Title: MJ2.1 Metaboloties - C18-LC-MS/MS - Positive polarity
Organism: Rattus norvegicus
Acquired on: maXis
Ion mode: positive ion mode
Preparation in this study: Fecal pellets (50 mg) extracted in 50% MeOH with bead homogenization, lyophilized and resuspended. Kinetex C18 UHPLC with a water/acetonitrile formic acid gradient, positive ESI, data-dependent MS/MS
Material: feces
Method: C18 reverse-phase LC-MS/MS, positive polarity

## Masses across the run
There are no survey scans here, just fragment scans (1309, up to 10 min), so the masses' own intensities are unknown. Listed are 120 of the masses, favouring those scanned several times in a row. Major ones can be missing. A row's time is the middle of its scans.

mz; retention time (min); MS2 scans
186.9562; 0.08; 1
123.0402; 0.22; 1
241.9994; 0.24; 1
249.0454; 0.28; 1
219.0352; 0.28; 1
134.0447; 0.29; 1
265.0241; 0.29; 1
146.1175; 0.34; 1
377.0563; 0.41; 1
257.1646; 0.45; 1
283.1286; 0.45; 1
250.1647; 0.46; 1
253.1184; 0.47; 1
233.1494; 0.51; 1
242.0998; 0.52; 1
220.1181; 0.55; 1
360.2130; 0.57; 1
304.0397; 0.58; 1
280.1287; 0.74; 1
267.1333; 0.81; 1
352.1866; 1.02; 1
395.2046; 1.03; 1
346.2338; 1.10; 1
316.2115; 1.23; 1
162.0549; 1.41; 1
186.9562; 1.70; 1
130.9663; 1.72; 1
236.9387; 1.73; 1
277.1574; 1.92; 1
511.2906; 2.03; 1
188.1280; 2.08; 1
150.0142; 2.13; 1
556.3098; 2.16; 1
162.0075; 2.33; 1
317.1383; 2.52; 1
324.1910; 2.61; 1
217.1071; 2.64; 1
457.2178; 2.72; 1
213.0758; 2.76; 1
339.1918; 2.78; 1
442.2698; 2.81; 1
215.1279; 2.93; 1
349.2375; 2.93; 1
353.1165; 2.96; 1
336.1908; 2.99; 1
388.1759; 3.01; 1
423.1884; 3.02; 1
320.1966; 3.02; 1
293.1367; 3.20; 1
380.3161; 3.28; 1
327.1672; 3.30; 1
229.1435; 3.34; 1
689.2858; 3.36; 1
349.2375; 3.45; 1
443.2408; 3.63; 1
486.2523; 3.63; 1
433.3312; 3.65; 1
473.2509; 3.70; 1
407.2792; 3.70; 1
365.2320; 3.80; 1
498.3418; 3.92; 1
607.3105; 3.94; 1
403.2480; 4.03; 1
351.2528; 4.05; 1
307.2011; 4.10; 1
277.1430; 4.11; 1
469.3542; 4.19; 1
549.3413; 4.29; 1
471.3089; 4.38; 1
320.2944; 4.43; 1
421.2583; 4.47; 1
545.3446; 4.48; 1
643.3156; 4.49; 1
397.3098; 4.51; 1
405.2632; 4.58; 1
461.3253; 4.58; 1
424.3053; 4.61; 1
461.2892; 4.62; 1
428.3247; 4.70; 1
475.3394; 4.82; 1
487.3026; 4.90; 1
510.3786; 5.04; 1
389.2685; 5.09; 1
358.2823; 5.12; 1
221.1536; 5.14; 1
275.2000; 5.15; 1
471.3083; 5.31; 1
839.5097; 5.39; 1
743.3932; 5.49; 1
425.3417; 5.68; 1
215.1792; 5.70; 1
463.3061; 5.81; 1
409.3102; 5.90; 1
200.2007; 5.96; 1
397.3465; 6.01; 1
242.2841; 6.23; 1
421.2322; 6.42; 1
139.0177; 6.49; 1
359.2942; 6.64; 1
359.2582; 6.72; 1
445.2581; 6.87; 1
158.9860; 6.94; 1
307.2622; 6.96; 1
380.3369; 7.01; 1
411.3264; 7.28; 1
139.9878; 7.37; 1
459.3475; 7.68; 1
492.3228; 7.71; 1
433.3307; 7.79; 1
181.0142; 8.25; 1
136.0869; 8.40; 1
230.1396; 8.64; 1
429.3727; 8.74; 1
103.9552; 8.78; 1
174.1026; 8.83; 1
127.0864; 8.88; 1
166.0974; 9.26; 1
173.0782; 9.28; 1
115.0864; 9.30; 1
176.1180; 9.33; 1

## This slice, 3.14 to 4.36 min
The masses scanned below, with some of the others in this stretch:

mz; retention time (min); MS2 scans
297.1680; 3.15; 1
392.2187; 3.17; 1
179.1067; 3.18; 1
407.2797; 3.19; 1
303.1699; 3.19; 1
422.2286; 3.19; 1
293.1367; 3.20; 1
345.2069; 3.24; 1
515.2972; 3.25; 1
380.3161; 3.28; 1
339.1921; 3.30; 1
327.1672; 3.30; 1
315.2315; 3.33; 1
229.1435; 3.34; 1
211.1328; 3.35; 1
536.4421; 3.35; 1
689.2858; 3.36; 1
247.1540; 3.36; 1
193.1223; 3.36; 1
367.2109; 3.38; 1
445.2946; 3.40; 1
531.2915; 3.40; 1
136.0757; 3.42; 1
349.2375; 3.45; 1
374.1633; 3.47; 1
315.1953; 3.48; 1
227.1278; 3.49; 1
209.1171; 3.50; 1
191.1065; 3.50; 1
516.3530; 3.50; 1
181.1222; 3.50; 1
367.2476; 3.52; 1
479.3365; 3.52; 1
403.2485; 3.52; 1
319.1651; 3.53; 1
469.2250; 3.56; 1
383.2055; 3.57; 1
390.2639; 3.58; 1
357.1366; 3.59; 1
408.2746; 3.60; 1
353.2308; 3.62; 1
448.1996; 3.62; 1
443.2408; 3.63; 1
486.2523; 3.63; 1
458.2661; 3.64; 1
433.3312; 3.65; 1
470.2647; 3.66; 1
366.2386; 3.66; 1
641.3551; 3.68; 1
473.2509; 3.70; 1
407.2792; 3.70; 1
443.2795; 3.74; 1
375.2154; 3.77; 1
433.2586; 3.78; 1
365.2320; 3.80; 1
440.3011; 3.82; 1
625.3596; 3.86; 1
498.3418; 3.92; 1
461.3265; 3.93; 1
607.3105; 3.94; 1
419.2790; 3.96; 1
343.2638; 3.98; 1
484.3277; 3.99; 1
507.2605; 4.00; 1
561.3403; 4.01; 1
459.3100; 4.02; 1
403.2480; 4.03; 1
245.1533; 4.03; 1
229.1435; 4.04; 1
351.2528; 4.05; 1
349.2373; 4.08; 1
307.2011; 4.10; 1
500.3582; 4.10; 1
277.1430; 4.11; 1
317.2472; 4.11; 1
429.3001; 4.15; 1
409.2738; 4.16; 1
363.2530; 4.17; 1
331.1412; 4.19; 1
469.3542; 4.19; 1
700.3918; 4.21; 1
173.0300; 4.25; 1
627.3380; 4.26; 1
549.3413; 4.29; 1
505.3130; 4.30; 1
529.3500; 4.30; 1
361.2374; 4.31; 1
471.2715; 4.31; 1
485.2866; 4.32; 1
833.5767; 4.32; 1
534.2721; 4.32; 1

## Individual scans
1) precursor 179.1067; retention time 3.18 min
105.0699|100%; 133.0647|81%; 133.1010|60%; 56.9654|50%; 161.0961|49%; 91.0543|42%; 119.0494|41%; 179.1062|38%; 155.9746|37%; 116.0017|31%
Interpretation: Composition C11H15O2+; not identified further.
Fragment ions: 91.0543 = C7H7+; 105.0699 = C8H9+; 119.0494 = C8H7O+; 133.0647 = C9H9O+; 133.1010 = C10H13+; 161.0961 = C11H13O+; 179.1062 = precursor

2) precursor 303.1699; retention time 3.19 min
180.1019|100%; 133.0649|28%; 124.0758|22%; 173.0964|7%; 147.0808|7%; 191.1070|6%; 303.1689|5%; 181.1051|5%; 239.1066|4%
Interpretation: Composition C17H23N2O3+; not identified further.
Fragment ions: 124.0758 = C7H10NO+; 133.0649 = C9H9O+; 147.0808 = C10H11O+; 173.0964 = C12H13O+; 180.1019 = C10H14NO2+; 191.1070 = C12H15O2+; 239.1066 = C16H15O2+; 303.1689 = precursor

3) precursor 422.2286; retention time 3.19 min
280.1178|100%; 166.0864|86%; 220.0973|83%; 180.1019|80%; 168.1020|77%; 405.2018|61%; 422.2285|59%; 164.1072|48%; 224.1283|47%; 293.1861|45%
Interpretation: C21H32N3O6+; most likely C21H31N3O6 as [M+H]+. No structure assigned. Likely class: Carboxylic acids and derivatives.
Fragment ions: 164.1072 = C10H14NO+; 166.0864 = C9H12NO2+; 168.1020 = C9H14NO2+; 180.1019 = C10H14NO2+; 220.0973 = C12H14NO3+; 224.1283 = C12H18NO3+; 280.1178 = C14H18NO5+; 293.1861 = C16H25N2O3+; 405.2018 = C21H29N2O6+; 422.2285 = precursor

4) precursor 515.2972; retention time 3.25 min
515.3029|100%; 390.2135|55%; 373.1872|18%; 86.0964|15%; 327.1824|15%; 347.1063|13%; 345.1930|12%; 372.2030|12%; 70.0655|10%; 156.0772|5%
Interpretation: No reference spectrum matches. Formula: undetermined. Low-mass fragments fit 86.0964 C5H12N+, 70.0655 C4H8N+. Possible markers: 86.0964 (leucine or isoleucine immonium), 70.0655 (proline immonium).

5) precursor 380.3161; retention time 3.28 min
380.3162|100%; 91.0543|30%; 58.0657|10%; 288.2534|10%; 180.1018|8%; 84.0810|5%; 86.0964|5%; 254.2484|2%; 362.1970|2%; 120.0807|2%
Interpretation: Composition C23H42NO3+; not identified further.
Fragment ions: 58.0657 = C3H8N+; 84.0810 = C5H10N+; 86.0964 = C5H12N+; 91.0543 = C7H7+; 120.0807 = C8H10N+; 180.1018 = C10H14NO2+; 254.2484 = C16H32NO+; 288.2534 = C16H34NO3+; 380.3162 = precursor

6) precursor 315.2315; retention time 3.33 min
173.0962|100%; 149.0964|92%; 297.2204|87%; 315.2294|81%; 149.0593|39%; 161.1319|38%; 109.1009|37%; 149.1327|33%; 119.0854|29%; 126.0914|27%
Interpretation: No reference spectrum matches. Formula: undetermined. Neutral losses: H2O to 297.2204. Low-mass fragments fit 161.1319 C12H17+, 149.1327 C11H17+, 149.0964 C10H13O+, 119.0854 C9H11+, 109.1009 C8H13+.

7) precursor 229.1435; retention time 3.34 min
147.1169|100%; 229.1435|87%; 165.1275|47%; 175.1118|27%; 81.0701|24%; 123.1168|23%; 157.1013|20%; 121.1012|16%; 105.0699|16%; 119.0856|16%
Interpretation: FA 12:2;O2, C12H20O4, [M+H]+ (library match).
Fragment ions: 81.0701 = C6H9+; 105.0699 = C8H9+; 119.0856 = C9H11+; 121.1012 = C9H13+; 123.1168 = C9H15+; 147.1169 = C11H15+; 157.1013 = C12H13+; 165.1275 = C11H17O+; 175.1118 = C12H15O+; 229.1435 = precursor

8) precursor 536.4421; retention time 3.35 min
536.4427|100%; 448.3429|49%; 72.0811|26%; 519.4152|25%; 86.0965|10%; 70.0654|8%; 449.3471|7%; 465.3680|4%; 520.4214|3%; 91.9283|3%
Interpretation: Composition C31H58N3O4+; not identified further.
Fragment ions: 70.0654 = C4H8N+; 72.0811 = C4H10N+; 86.0965 = C5H12N+; 448.3429 = C27H46NO4+; 465.3680 = C27H49N2O4+; 519.4152 = C31H55N2O4+; 536.4427 = precursor

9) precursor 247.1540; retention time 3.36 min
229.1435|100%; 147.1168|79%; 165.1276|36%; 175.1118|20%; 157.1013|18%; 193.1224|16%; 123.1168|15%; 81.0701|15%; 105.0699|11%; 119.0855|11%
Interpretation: C12H23O5+; most likely C12H22O5 as [M+H]+. No structure assigned.
Possible structures for C12H22O5 [M+H]+ (probability): 3-hydroxydodecanedioic acid, O=C(O)CCCCCCCCC(O)CC(=O)O (0.43); 6-hydroxydodecanedioic acid, O=C(O)CCCCCC(O)CCCCC(=O)O (0.08); 5-hydroxydodecanedioic acid, O=C(O)CCCCCCC(O)CCCC(=O)O (0.05); something else (0.44)
Fragment ions: 81.0701 = C6H9+; 105.0699 = C8H9+; 119.0855 = C9H11+; 123.1168 = C9H15+; 147.1168 = C11H15+; 157.1013 = C12H13+; 165.1276 = C11H17O+; 175.1118 = C12H15O+; 193.1224 = C12H17O2+; 229.1435 = C12H21O4+

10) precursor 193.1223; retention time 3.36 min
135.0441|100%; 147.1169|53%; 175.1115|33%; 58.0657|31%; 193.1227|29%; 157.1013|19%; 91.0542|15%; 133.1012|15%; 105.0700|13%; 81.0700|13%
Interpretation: Appears at about the same time as scan 7, and together they fit one molecule, C12H20O4, as [M+H]+ there and [M+H-2H2O]+ here. So this ion is probably C12H17O2+.
Fragment ions: 81.0700 = C6H9+; 91.0542 = C7H7+; 105.0700 = C8H9+; 133.1012 = C10H13+; 135.0441 = C8H7O2+; 147.1169 = C11H15+; 157.1013 = C12H13+; 175.1115 = C12H15O+; 193.1227 = precursor

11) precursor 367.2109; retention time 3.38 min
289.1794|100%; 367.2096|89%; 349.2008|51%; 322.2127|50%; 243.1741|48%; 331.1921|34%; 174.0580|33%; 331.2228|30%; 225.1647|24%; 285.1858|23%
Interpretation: Composition C20H31O6+; not identified further.
Fragment ions: 225.1647 = C17H21+; 243.1741 = C17H23O+; 285.1858 = C19H25O2+; 289.1794 = C18H25O3+; 322.2127 = C19H30O4+•; 349.2008 = C20H29O5+; 367.2096 = precursor

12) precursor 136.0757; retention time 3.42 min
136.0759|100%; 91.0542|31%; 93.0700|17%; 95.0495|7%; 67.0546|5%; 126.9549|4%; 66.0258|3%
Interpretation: Composition C8H10NO+; not identified further.
Fragment ions: 67.0546 = C5H7+; 91.0542 = C7H7+; 93.0700 = C7H9+; 95.0495 = C6H7O+; 136.0759 = precursor

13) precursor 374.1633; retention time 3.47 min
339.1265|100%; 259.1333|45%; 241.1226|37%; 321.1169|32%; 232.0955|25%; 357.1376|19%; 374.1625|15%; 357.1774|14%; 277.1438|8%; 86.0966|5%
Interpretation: C17H28NO6S+; most likely C17H24O6S as [M+NH4]+. No structure assigned.
Fragment ions: 241.1226 = C16H17O2+; 259.1333 = C16H19O3+; 277.1438 = C16H21O4+; 321.1169 = C17H21O4S+; 339.1265 = C17H23O5S+; 357.1376 = C17H25O6S+; 374.1625 = precursor

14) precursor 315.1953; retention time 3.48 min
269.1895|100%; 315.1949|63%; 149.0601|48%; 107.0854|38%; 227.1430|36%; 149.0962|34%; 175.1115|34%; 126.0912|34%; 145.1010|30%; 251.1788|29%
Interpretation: Composition C20H27O3+; not identified further.
Possible structures (probability): CC(C)c1ccc2c(c1)C(=O)CC1C(C)(C(=O)O)CCCC21C as [M+H]+ (0.16); 12-Oxograndiflorenic acid, C=C1CC23CCC4C(C)(C(=O)O)CCCC4(C)C2=CC(=O)C1C3 as [M+H]+ (0.11); C=C1C(=O)C23CCC4C5(C)CCCC4(OC5=O)C2(C)CCC1C3 as [M+H]+ (0.04); 9-Hydroxy-15-oxokaur-16-en-19-oic acid, C=C1C(=O)C23CCC4C(C)(C(=O)O)CCCC4(C)C2(O)CCC1C3 as [M+H-H2O]+ (0.04); something else (0.65)
Fragment ions: 107.0854 = C8H11+; 145.1010 = C11H13+; 149.0601 = C9H9O2+; 149.0962 = C10H13O+; 175.1115 = C12H15O+; 227.1430 = C16H19O+; 251.1788 = C19H23+; 269.1895 = C19H25O+; 315.1949 = precursor

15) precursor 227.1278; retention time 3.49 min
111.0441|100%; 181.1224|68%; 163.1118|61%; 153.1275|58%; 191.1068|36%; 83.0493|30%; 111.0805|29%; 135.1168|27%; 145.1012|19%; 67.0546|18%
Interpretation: Composition C12H19O4+; not identified further.
Fragment ions: 67.0546 = C5H7+; 83.0493 = C5H7O+; 111.0441 = C6H7O2+; 111.0805 = C7H11O+; 135.1168 = C10H15+; 145.1012 = C11H13+; 153.1275 = C10H17O+; 163.1118 = C11H15O+; 181.1224 = C11H17O2+; 191.1068 = C12H15O2+

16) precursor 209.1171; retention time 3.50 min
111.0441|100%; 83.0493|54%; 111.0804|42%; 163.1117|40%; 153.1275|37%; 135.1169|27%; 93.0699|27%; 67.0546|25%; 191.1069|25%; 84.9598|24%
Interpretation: Composition C12H17O3+; not identified further.
Fragment ions: 67.0546 = C5H7+; 83.0493 = C5H7O+; 93.0699 = C7H9+; 111.0441 = C6H7O2+; 111.0804 = C7H11O+; 135.1169 = C10H15+; 153.1275 = C10H17O+; 163.1117 = C11H15O+; 191.1069 = C12H15O2+

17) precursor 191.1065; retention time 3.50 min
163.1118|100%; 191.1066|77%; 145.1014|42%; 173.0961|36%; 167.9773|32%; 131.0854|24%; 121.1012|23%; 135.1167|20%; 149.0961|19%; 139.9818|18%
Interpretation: Composition C12H15O2+; not identified further.
Fragment ions: 121.1012 = C9H13+; 131.0854 = C10H11+; 135.1167 = C10H15+; 145.1014 = C11H13+; 149.0961 = C10H13O+; 163.1118 = C11H15O+; 173.0961 = C12H13O+; 191.1066 = precursor

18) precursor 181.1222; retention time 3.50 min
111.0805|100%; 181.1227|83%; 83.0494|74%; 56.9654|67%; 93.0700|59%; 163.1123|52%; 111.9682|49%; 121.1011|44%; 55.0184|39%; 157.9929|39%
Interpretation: Composition C11H17O2+; not identified further.
Fragment ions: 55.0184 = C3H3O+; 83.0494 = C5H7O+; 93.0700 = C7H9+; 111.0805 = C7H11O+; 121.1011 = C9H13+; 163.1123 = C11H15O+; 181.1227 = precursor

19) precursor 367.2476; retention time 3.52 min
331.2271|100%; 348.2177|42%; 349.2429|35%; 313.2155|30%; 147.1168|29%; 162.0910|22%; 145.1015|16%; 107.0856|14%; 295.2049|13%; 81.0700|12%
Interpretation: C21H35O5+; most likely C21H34O5 as [M+H]+. No structure assigned. Likely class: Steroids and steroid derivatives.
Possible structures for C21H34O5 [M+H]+ (probability): Cortolone, CC12CCC(O)CC1CCC1C2C(=O)CC2(C)C1CCC2(O)C(O)CO (0.19); CC12CC(=O)C3C(CCC4C(O)C(O)CCC43C)C1CCC2C(O)CO (in silico) (0.03); something else (0.78)
Fragment ions: 81.0700 = C6H9+; 107.0856 = C8H11+; 145.1015 = C11H13+; 147.1168 = C11H15+; 295.2049 = C21H27O+; 313.2155 = C21H29O2+; 331.2271 = C21H31O3+

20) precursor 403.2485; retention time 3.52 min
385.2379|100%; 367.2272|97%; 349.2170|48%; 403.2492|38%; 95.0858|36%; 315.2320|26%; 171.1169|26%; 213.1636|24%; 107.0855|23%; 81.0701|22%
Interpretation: Composition C24H35O5+; not identified further.
Fragment ions: 81.0701 = C6H9+; 95.0858 = C7H11+; 107.0855 = C8H11+; 171.1169 = C13H15+; 213.1636 = C16H21+; 315.2320 = C21H31O2+; 349.2170 = C24H29O2+; 367.2272 = C24H31O3+; 385.2379 = C24H33O4+; 403.2492 = precursor

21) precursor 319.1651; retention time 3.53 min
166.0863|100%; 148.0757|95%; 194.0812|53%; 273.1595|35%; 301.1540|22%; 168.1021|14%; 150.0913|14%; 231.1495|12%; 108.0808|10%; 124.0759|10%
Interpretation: C17H23N2O4+; most likely C17H22N2O4 as [M+H]+. No structure assigned.
Fragment ions: 108.0808 = C7H10N+; 124.0759 = C7H10NO+; 148.0757 = C9H10NO+; 150.0913 = C9H12NO+; 166.0863 = C9H12NO2+; 168.1021 = C9H14NO2+; 194.0812 = C10H12NO3+; 231.1495 = C14H19N2O+; 273.1595 = C16H21N2O2+; 301.1540 = C17H21N2O3+

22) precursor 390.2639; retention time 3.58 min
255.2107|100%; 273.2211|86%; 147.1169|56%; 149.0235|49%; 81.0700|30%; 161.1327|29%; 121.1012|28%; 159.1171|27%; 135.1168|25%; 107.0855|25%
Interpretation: Composition C23H36NO4+; not identified further.
Fragment ions: 81.0700 = C6H9+; 107.0855 = C8H11+; 121.1012 = C9H13+; 135.1168 = C10H15+; 147.1169 = C11H15+; 149.0235 = C8H5O3+; 159.1171 = C12H15+; 161.1327 = C12H17+; 255.2107 = C19H27+; 273.2211 = C19H29O+

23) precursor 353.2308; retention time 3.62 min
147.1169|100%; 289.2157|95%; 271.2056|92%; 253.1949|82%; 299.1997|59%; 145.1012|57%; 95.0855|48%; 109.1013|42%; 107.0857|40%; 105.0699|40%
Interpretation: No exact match. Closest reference: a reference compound, C=CC1(C)CC(O)C2(CCC3C(C)(C(=O)O)CCCC3(C)C2=O)C1 ([M+H]+ 335.2217), shifted by +18.0106 (+H2O). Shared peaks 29, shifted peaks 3. That gives C20H33O5+. The link is tentative.
Fragment ions: 105.0699 = C8H9+; 107.0857 = C8H11+; 109.1013 = C8H13+; 145.1012 = C11H13+; 147.1169 = C11H15+; 253.1949 = C19H25+; 271.2056 = C19H27O+; 289.2157 = C19H29O2+; 299.1997 = C20H27O2+

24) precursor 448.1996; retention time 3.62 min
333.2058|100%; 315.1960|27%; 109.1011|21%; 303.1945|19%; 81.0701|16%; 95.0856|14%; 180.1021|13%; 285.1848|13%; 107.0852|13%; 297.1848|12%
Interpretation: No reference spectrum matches. Formula candidates: C23H31ClN3O4+ 0.21. Low-mass fragments fit 109.1011 C8H13+, 107.0852 C8H11+, 95.0856 C7H11+, 81.0701 C6H9+.

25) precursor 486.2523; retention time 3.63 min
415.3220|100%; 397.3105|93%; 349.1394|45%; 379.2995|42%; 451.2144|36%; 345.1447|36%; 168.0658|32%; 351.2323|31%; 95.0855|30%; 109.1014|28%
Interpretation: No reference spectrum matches. Formula: undetermined. Neutral losses: H2O + NH3 to 451.2144. Low-mass fragments fit 168.0658 C8H10NO3+, 109.1014 C8H13+, 95.0855 C7H11+.

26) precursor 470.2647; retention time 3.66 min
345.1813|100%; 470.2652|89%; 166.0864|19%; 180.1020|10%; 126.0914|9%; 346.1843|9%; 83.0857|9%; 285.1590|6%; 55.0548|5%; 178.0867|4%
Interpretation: Composition C26H36N3O5+; not identified further. Possibly formed in the source.
Fragment ions: 55.0548 = C4H7+; 83.0857 = C6H11+; 126.0914 = C7H12NO+; 166.0864 = C9H12NO2+; 180.1020 = C10H14NO2+; 285.1590 = C17H21N2O2+; 345.1813 = C19H25N2O4+; 470.2652 = precursor

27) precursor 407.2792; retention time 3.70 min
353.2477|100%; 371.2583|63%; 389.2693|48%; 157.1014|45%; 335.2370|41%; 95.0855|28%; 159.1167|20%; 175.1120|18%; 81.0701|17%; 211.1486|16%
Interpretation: C24H39O5+; most likely C24H38O5 as [M+H]+. No structure assigned.
Possible structures for C24H38O5 [M+H]+ (probability): CC(CCC(=O)O)C1CCC2C3C(O)C(=O)C4CC(O)CCC4(C)C3CCC12C (0.09); CC(CCC(=O)O)C1CCC2C3C(=CC(O)C12C)C1(C)CCC(O)CC1CC3O (0.04); something else (0.87)
Fragment ions: 81.0701 = C6H9+; 95.0855 = C7H11+; 157.1014 = C12H13+; 159.1167 = C12H15+; 175.1120 = C12H15O+; 211.1486 = C16H19+; 335.2370 = C24H31O+; 353.2477 = C24H33O2+; 371.2583 = C24H35O3+; 389.2693 = C24H37O4+

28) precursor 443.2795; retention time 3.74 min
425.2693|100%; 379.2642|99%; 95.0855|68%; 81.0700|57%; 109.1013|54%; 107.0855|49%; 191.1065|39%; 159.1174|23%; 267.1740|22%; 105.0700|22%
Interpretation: Precursor ion composition C27H39O5+; no structure assigned.
Fragment ions: 81.0700 = C6H9+; 95.0855 = C7H11+; 105.0700 = C8H9+; 107.0855 = C8H11+; 109.1013 = C8H13+; 159.1174 = C12H15+; 191.1065 = C12H15O2+; 267.1740 = C19H23O+; 379.2642 = C26H35O2+; 425.2693 = C27H37O4+

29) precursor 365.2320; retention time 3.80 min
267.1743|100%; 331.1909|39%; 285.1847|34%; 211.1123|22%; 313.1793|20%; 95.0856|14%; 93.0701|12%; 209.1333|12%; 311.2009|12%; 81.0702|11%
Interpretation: Tentative composition C21H33O5+.
Possible structures for C21H32O5 [M+H]+ (probability): 3a,11b,21-Trihydroxy-20-oxo-5b-pregnan-18-al, CC12CCC(O)CC1CCC1C2C(O)CC2(C=O)C(C(=O)CO)CCC12 (0.07); Tetrahydrocortisone, CC12CCC(O)CC1CCC1C2C(=O)CC2(C)C1CCC2(O)C(=O)CO (0.06); something else (0.87)
Fragment ions: 81.0702 = C6H9+; 93.0701 = C7H9+; 95.0856 = C7H11+; 267.1743 = C19H23O+; 285.1847 = C19H25O2+; 311.2009 = C21H27O2+; 313.1793 = C20H25O3+; 331.1909 = C20H27O4+

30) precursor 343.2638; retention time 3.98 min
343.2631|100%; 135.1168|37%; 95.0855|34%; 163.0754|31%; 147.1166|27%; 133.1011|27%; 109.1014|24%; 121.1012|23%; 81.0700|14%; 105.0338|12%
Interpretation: Composition C23H35O2+; not identified further.
Possible structures (probability): CC(CCC(=O)O)C1CCC2C3CC=C4CC(O)CCC4C3CCC12C as [M+H-H2O]+ (0.11); CC12CCC=CC1C=CC1C2CCC2(C)C(CCCC(=O)O)CCC12 as [M+H]+ (0.07); something else (0.82)
Fragment ions: 81.0700 = C6H9+; 95.0855 = C7H11+; 105.0338 = C7H5O+; 109.1014 = C8H13+; 121.1012 = C9H13+; 133.1011 = C10H13+; 135.1168 = C10H15+; 147.1166 = C11H15+; 163.0754 = C10H11O2+; 343.2631 = precursor

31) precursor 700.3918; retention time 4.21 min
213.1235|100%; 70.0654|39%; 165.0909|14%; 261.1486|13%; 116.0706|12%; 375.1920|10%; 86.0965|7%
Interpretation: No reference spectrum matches. Formula: undetermined. Low-mass fragments fit 116.0706 C5H10NO2+, 86.0965 C5H12N+, 70.0654 C4H8N+. Possible markers: 70.0654 (proline immonium).

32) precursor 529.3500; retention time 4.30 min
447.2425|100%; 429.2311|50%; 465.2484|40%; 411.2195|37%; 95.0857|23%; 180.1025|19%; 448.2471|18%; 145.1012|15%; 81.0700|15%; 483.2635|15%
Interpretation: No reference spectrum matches. Formula: undetermined. Low-mass fragments fit 145.1012 C11H13+, 95.0857 C7H11+, 81.0700 C6H9+.

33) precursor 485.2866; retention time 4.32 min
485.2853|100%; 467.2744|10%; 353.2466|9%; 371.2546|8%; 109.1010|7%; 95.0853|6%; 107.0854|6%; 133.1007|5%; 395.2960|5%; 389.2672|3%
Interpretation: C27H42NaO6+; most likely C27H42O6 as [M+Na]+. No structure assigned.
Fragment ions: 95.0853 = C7H11+; 107.0854 = C8H11+; 109.1010 = C8H13+; 133.1007 = C10H13+; 371.2546 = C22H36NaO3+; 485.2853 = precursor

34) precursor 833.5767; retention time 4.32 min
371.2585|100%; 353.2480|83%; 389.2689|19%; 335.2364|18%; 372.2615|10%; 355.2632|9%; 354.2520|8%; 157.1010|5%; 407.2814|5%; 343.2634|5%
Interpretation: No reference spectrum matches. Formula: undetermined. Low-mass fragments fit 157.1010 C12H13+.

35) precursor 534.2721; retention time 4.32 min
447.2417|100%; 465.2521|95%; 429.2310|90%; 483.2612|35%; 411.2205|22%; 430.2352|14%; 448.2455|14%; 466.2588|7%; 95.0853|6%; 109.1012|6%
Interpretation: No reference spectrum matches. Formula candidates: C32H37N3NaO3+ 0.10. Low-mass fragments fit 109.1012 C8H13+, 95.0853 C7H11+.

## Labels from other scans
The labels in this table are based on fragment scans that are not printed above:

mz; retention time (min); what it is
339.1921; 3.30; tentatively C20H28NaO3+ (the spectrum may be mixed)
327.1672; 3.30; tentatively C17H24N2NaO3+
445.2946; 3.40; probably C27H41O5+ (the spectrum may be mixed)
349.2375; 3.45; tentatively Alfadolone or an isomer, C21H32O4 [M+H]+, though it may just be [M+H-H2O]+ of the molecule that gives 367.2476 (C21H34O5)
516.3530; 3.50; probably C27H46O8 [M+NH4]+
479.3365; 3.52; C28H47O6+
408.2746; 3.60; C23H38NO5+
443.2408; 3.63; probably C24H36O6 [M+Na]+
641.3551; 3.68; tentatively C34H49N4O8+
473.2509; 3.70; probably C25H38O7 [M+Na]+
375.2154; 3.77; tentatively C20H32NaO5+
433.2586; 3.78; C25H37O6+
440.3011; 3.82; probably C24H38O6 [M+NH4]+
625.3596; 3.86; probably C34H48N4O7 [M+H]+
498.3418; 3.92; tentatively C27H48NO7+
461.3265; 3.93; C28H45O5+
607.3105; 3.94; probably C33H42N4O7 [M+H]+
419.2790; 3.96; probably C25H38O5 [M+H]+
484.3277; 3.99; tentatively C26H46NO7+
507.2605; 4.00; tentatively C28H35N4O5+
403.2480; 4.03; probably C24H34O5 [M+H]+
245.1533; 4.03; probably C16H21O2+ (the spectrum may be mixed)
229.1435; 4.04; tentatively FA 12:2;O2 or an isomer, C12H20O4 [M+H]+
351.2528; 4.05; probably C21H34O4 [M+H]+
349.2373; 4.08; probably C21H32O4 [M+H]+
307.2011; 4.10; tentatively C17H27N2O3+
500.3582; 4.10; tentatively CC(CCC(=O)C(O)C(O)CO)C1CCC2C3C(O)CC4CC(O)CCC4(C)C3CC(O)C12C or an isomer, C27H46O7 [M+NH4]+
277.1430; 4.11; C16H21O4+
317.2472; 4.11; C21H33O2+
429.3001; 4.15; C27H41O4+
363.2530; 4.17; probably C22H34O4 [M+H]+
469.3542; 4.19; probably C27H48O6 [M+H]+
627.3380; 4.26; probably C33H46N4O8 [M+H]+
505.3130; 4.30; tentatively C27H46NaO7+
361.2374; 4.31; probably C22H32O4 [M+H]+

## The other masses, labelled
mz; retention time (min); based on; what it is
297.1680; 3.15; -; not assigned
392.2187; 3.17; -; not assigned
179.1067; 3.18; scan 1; C11H15O2+
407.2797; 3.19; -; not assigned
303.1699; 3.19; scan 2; C17H23N2O3+
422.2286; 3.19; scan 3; probably C21H31N3O6 [M+H]+
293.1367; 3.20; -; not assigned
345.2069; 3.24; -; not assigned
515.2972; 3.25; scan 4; not assigned
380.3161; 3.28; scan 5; C23H42NO3+
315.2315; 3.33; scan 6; not assigned
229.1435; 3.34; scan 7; putatively FA 12:2;O2, C12H20O4 [M+H]+
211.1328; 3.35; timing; probably [M+H-H2O]+ of the molecule that gives 229.1435 (putatively FA 12:2;O2)
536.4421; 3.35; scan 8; C31H58N3O4+
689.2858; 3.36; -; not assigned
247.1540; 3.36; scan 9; probably C12H22O5 [M+H]+
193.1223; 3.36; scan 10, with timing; probably [M+H-2H2O]+ of the molecule that gives 229.1435 (putatively FA 12:2;O2)
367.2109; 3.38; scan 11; C20H31O6+
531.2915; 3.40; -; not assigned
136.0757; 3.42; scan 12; C8H10NO+
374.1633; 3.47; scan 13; probably C17H24O6S [M+NH4]+
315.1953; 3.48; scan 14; C20H27O3+
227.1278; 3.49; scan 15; C12H19O4+
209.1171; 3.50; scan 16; C12H17O3+
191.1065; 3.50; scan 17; C12H15O2+
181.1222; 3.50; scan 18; C11H17O2+
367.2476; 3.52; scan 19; probably C21H34O5 [M+H]+
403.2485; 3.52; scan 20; C24H35O5+
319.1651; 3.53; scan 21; probably C17H22N2O4 [M+H]+
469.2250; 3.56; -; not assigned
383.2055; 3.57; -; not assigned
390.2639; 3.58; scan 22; C23H36NO4+
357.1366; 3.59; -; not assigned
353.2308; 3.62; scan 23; C20H33O5+
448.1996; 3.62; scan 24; not assigned
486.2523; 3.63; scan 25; not assigned
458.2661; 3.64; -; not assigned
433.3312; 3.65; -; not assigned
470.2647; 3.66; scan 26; probably C26H36N3O5+
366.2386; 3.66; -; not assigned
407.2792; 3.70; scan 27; probably C24H38O5 [M+H]+
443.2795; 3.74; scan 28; C27H39O5+
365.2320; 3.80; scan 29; tentatively C21H33O5+
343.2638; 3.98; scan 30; C23H35O2+
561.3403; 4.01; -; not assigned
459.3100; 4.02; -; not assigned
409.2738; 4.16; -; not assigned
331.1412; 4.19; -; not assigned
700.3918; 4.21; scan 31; not assigned
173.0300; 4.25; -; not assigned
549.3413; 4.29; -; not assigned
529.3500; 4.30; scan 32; not assigned
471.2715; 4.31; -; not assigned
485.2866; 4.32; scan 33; probably C27H42O6 [M+Na]+
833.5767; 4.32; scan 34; not assigned
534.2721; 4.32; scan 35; not assigned

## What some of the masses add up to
- At 3.34 min, 3 masses probably come from one molecule, putatively FA 12:2;O2 (C12H20O4): 229.1435 [M+H]+, 211.1328 [M+H-H2O]+ and 193.1223 [M+H-2H2O]+.